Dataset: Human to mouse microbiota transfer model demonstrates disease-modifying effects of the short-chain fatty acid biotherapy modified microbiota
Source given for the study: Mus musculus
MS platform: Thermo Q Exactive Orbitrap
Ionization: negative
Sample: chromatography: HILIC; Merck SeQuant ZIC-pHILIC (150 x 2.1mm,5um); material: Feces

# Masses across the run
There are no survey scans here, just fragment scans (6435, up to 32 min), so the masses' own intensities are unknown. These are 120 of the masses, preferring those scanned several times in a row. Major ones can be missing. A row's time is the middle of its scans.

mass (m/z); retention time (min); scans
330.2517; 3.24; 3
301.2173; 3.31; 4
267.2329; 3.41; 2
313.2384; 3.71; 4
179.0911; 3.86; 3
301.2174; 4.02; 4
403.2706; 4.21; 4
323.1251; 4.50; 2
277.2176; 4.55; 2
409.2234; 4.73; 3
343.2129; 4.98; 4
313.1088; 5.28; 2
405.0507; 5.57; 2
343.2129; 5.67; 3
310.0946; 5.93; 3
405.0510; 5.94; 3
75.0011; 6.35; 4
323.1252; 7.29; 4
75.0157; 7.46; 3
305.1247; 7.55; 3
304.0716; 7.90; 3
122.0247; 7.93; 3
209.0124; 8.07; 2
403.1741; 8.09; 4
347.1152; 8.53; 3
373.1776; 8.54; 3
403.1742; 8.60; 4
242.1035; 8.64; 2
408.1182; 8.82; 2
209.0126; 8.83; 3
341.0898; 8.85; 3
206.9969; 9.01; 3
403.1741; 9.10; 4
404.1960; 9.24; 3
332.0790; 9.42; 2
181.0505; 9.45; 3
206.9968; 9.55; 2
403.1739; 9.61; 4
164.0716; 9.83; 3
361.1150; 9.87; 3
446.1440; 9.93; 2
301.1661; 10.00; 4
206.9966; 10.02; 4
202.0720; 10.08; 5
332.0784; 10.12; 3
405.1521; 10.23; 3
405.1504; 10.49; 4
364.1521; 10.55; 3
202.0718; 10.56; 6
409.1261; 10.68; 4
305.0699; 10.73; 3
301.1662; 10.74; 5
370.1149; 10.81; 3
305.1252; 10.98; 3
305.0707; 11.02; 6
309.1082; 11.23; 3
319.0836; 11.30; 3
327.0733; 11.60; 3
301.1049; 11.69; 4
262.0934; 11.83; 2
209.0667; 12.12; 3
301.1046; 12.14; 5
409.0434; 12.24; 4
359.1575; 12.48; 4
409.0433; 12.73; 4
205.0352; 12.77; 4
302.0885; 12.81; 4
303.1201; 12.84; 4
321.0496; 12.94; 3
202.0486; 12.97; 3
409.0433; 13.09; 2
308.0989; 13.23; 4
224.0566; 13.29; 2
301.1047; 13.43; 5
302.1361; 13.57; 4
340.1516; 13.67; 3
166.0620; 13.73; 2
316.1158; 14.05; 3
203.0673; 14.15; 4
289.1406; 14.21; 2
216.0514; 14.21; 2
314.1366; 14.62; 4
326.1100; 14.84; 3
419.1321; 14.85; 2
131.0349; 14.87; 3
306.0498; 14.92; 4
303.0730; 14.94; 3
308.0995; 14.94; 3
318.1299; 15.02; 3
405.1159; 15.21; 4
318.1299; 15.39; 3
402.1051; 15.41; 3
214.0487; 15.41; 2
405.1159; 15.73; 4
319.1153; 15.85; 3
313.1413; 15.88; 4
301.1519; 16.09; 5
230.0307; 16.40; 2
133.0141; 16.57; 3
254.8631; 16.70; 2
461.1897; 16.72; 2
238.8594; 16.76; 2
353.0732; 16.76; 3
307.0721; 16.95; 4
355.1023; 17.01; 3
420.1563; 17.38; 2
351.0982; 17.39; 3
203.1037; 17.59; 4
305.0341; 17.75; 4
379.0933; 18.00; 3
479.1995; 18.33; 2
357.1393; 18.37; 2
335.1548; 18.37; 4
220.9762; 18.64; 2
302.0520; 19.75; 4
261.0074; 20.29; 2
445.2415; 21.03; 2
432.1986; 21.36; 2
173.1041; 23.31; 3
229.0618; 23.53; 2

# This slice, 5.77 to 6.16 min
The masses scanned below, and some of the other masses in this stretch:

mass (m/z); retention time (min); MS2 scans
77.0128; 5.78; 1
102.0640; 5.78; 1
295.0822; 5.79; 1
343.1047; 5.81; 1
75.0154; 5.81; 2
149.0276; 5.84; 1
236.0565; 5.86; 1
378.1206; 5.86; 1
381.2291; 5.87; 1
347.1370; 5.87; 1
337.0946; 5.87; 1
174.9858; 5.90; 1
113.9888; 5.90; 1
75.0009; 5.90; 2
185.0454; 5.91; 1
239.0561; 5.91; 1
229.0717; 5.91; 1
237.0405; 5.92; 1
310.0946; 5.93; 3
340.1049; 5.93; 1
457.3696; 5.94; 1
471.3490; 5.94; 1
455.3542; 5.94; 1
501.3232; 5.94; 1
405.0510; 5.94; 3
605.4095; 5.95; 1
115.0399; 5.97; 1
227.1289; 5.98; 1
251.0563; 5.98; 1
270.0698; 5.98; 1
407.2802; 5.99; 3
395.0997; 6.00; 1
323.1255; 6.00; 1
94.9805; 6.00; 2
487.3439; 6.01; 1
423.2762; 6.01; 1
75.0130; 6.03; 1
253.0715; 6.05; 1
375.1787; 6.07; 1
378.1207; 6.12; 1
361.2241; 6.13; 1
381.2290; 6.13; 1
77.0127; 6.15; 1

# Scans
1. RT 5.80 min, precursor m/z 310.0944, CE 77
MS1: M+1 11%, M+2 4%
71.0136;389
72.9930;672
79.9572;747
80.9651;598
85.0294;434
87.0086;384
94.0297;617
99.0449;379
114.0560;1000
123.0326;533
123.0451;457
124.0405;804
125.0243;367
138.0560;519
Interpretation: Tentative composition C14H16NO7-. Another ion of the same compound would help confirm this.

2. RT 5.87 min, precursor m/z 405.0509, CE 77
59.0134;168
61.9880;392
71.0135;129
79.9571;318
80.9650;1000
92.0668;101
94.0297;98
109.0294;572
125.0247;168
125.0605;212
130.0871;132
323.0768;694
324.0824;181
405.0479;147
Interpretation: Ranked ion formulas (unconfirmed): C16H13N4O7S- 0.59. Assuming C16H13N4O7S-: assigned product ions: 323.0768 C16H11N4O4-, 125.0247 C6H5O3-, 109.0294 C6H5O2-, 80.9650 HO3S-, 71.0135 C3H3O2-, 59.0134 C2H3O2-. The spectrum may be mixed.

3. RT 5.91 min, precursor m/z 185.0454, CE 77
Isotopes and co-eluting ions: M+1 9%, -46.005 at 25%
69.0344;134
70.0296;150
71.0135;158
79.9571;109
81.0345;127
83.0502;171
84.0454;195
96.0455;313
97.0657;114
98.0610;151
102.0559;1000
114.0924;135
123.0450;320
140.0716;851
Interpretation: Fragments: 123.0450 C7H7O2-, 83.0502 C5H7O-, 71.0135 C3H3O2-, 69.0344 C4H5O-. Tentative composition C8H9O5-. Some main peaks are unassigned, so the spectrum may be mixed.

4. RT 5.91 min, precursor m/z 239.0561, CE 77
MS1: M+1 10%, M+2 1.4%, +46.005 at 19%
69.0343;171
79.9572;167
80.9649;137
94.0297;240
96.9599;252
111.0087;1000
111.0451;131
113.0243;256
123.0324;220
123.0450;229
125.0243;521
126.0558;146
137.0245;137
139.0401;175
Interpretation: Fragment formulas: 125.0243 C6H5O3-, 111.0087 C5H3O3-. Tentative composition C11H11O6-.

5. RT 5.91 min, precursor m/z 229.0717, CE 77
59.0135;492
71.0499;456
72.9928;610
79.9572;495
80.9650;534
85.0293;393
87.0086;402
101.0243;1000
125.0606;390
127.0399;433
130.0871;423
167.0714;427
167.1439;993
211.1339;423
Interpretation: Assigned ions: 101.0243 C4H5O3-, 72.9928 C2HO3-, 71.0499 C4H7O-, 59.0135 C2H3O2-. Likely formula C10H14O6 ([M-H]-, ion C10H13O6-).

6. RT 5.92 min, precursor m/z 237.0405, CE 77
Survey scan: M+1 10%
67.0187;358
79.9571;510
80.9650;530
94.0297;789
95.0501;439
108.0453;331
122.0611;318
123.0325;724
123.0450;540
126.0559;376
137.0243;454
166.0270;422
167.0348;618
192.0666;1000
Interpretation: Peaks explained: 167.0348 C8H7O4-, 123.0450 C7H7O2-. Likely formula C11H10O6 ([M-H]-, ion C11H9O6-). Some main peaks are unassigned, so the spectrum may be mixed.

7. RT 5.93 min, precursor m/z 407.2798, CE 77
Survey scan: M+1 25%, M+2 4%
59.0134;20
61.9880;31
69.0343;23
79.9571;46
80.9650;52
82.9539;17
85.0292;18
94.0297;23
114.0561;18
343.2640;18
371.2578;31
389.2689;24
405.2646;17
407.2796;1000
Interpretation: Assigned product ions: 389.2689 C24H37O4-, 371.2578 C24H35O3-, 69.0343 C4H5O-. Tentative composition C24H39O5-.

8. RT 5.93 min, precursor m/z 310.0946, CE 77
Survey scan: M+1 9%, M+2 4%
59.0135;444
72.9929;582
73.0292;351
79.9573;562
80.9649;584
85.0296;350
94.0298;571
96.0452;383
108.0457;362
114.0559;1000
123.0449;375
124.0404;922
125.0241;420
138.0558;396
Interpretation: By mass alone: 124.0404 C6H6NO2-, 114.0559 C5H8NO2-, 94.0298 C5H4NO-, 72.9929 C2HO3-, 59.0135 C2H3O2-.

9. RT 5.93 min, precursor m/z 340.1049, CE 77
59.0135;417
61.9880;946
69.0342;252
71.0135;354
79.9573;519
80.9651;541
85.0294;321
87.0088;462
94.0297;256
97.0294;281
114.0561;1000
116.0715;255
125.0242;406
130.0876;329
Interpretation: Ranked ion formulas (unconfirmed): C16H22NO3S2- 0.78. Assuming C16H22NO3S2-: peaks explained: 125.0242 C6H5O3-, 114.0561 C5H8NO2-, 87.0088 C3H3O3-, 80.9651 HO3S-, 71.0135 C3H3O2-, 59.0135 C2H3O2-. The spectrum may be mixed.

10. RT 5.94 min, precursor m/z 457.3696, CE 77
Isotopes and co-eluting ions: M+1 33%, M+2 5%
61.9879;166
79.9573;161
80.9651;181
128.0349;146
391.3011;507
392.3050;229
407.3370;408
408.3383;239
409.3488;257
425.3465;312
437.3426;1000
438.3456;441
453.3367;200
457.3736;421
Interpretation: The ion is C30H49O3-.

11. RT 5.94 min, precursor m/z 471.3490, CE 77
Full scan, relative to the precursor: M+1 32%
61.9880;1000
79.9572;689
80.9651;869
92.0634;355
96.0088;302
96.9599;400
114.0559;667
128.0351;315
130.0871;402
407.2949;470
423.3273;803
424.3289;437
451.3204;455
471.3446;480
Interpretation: By mass alone: 130.0871 C6H12NO2-, 128.0351 C5H6NO3-, 114.0559 C5H8NO2-, 96.0088 C4H2NO2-.

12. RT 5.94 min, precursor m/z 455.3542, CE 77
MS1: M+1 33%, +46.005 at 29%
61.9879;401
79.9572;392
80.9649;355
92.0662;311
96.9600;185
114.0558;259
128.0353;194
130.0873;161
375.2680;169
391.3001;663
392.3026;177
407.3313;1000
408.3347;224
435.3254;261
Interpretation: Fragment formulas: 407.3313 C29H43O-, 391.3001 C28H39O-. The ion is C30H47O3-. Some main peaks are unassigned, so the spectrum may be mixed.

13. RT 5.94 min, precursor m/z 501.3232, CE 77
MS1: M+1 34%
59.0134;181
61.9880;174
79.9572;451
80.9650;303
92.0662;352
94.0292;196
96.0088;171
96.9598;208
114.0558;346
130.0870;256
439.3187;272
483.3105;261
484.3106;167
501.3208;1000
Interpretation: By mass alone: 130.0870 C6H12NO2-, 114.0558 C5H8NO2-, 96.0088 C4H2NO2-, 59.0134 C2H3O2-.

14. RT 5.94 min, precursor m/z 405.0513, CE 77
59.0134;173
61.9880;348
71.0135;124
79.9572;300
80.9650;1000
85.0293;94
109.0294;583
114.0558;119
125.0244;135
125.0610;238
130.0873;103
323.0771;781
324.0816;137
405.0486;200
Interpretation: Ranked ion formulas (unconfirmed): C16H13N4O7S- 0.30. By mass alone: 125.0610 C7H9O2-, 125.0244 C6H5O3-, 109.0294 C6H5O2-, 71.0135 C3H3O2-, 59.0134 C2H3O2-. The spectrum may be mixed.

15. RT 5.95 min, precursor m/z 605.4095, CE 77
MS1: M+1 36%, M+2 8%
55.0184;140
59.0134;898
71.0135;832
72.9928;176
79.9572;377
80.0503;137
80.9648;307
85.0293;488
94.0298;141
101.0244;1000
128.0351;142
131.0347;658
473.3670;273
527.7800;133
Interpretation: Losses from the precursor: C5H8O4 to 473.3670. By mass alone: 101.0244 C4H5O3-, 85.0293 C4H5O2-, 72.9928 C2HO3-, 71.0135 C3H3O2-, 59.0134 C2H3O2-.

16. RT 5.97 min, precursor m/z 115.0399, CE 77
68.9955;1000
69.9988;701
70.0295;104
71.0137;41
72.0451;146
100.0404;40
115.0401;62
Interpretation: Likely formula C5H8O3 ([M-H]-, ion C5H7O3-). Some main peaks are unassigned, so the spectrum may be mixed. The spectrum may be mixed.

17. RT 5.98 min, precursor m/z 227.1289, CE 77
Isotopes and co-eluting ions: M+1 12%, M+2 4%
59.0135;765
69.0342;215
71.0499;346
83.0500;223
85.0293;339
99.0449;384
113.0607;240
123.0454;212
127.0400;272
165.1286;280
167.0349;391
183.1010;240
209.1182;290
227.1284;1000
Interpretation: Assigned product ions: 99.0449 C5H7O2-, 85.0293 C4H5O2-, 71.0499 C4H7O-, 59.0135 C2H3O2-. Likely formula C12H20O4 ([M-H]-, ion C12H19O4-).

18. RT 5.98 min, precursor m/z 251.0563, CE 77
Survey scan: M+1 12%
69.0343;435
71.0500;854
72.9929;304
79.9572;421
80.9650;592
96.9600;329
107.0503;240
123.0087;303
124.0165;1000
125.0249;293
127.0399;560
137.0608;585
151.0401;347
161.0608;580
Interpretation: Assigned product ions: 137.0608 C8H9O2-, 71.0500 C4H7O-. Likely formula C12H12O6 ([M-H]-, ion C12H11O6-).

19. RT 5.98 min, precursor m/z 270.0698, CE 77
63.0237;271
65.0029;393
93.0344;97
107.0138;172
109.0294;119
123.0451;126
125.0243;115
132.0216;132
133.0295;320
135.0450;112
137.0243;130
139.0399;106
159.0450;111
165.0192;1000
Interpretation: By mass alone: 63.0237 C5H3-. The spectrum may be mixed.

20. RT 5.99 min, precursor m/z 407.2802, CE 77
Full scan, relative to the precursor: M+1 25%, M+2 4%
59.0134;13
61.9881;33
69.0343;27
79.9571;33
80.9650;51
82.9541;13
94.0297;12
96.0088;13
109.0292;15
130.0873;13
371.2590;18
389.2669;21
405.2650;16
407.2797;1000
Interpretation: Fragment formulas: 371.2590 C24H35O3-, 109.0292 C6H5O2-, 69.0343 C4H5O-, 59.0134 C2H3O2-. Tentative composition C24H39O5-.

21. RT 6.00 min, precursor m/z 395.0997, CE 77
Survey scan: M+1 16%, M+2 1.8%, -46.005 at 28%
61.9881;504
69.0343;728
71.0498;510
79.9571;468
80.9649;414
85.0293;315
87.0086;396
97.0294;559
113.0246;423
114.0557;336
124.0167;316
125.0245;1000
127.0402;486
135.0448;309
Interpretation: Ranked ion formulas (unconfirmed): C19H15N4O6- 0.52. Assuming C19H15N4O6-: fragment formulas: 127.0402 C6H7O3-, 125.0245 C6H5O3-, 113.0246 C5H5O3-, 97.0294 C5H5O2-, 71.0498 C4H7O-, 69.0343 C4H5O-.

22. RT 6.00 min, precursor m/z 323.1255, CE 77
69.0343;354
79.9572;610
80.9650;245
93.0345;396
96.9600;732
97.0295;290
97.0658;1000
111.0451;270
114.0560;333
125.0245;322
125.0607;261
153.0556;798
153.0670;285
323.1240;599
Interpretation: By mass alone: 153.0556 C8H9O3-, 114.0560 C5H8NO2-, 97.0658 C6H9O-, 93.0345 C6H5O-, 69.0343 C4H5O-. Commonly read as 93.0345 (phenolate), though other structures fit. The spectrum may be mixed.

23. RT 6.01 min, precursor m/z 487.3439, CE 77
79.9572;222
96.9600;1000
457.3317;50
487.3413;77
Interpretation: Tentative composition C30H47O5-. Some main peaks are unassigned, so the spectrum may be mixed. The spectrum may be mixed.

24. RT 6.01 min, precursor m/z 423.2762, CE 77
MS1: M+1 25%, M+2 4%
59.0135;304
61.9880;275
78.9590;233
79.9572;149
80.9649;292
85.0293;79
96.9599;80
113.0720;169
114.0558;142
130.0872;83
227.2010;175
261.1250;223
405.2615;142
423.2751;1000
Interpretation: By mass alone: 130.0872 C6H12NO2-, 114.0558 C5H8NO2-, 113.0720 C5H9N2O-, 85.0293 C4H5O2-, 59.0135 C2H3O2-.

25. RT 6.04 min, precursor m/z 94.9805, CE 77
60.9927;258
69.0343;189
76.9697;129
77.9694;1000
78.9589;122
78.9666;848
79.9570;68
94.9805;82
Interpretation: Reads as inorganic or metal-containing ion.

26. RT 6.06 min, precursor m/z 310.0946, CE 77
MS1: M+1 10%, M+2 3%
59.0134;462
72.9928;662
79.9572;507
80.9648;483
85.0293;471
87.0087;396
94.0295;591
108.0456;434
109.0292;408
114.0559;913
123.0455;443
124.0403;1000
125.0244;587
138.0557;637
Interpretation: Tentative composition C14H16NO7-. Another ion of the same compound would help confirm this.

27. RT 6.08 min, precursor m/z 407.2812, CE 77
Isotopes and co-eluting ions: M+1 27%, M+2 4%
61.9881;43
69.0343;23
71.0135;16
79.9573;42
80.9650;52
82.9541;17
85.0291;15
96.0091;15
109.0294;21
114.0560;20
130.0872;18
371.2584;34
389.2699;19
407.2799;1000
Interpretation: Tentative composition C24H39O5-. This scan alone may not settle the call.

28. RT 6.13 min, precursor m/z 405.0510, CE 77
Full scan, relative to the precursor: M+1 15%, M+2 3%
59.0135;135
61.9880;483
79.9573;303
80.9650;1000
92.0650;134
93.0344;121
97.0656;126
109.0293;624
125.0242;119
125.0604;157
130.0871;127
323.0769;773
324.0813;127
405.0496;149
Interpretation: Ranked ion formulas (unconfirmed): C16H13N4O7S- 0.68. Assuming C16H13N4O7S-: assigned ions: 323.0769 C16H11N4O4-, 109.0293 C6H5O2-, 80.9650 HO3S-.

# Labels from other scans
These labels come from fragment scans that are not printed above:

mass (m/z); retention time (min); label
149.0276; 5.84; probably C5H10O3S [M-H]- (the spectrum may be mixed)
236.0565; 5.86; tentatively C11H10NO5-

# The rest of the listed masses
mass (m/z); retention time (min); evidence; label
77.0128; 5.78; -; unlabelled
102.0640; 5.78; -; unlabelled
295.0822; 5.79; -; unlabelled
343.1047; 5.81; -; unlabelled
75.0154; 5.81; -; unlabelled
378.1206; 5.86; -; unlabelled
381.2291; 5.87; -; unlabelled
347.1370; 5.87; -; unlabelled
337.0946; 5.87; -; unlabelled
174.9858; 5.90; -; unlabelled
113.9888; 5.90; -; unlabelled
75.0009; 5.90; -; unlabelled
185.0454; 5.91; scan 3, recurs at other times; tentatively C8H9O5- (the spectrum may be mixed) (perhaps background, or a peak's tail)
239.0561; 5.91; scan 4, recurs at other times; tentatively C11H11O6- (perhaps background, or a peak's tail)
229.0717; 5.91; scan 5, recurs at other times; probably C10H14O6 [M-H]- (perhaps background, or a peak's tail)
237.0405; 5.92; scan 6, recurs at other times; probably C11H10O6 [M-H]- (the spectrum may be mixed) (perhaps background, or a peak's tail)
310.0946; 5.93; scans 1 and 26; tentatively C14H16NO7-
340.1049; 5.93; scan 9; unlabelled
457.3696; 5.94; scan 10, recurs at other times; probably C30H49O3- (perhaps background, or a peak's tail)
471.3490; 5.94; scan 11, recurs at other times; unlabelled (perhaps background, or a peak's tail)
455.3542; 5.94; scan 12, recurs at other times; probably C30H47O3- (the spectrum may be mixed) (perhaps background, or a peak's tail)
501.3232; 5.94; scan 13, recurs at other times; unlabelled (perhaps background, or a peak's tail)
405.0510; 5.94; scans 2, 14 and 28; unlabelled
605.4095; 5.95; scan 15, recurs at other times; unlabelled (perhaps background, or a peak's tail)
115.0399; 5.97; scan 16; probably C5H8O3 [M-H]- (the spectrum may be mixed)
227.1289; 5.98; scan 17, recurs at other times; probably C12H20O4 [M-H]- (perhaps background, or a peak's tail)
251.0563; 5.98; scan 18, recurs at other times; probably C12H12O6 [M-H]- (perhaps background, or a peak's tail)
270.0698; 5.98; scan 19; unlabelled
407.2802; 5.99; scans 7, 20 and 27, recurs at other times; tentatively C24H39O5- (perhaps background, or a peak's tail)
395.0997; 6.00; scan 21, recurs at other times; unlabelled (perhaps background, or a peak's tail)
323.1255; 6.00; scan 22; unlabelled
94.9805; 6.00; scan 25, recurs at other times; probably an inorganic or metal-containing ion (perhaps background, or a peak's tail)
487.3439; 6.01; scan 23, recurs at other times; tentatively C30H47O5- (the spectrum may be mixed) (perhaps background, or a peak's tail)
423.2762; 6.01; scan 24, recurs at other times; unlabelled (perhaps background, or a peak's tail)
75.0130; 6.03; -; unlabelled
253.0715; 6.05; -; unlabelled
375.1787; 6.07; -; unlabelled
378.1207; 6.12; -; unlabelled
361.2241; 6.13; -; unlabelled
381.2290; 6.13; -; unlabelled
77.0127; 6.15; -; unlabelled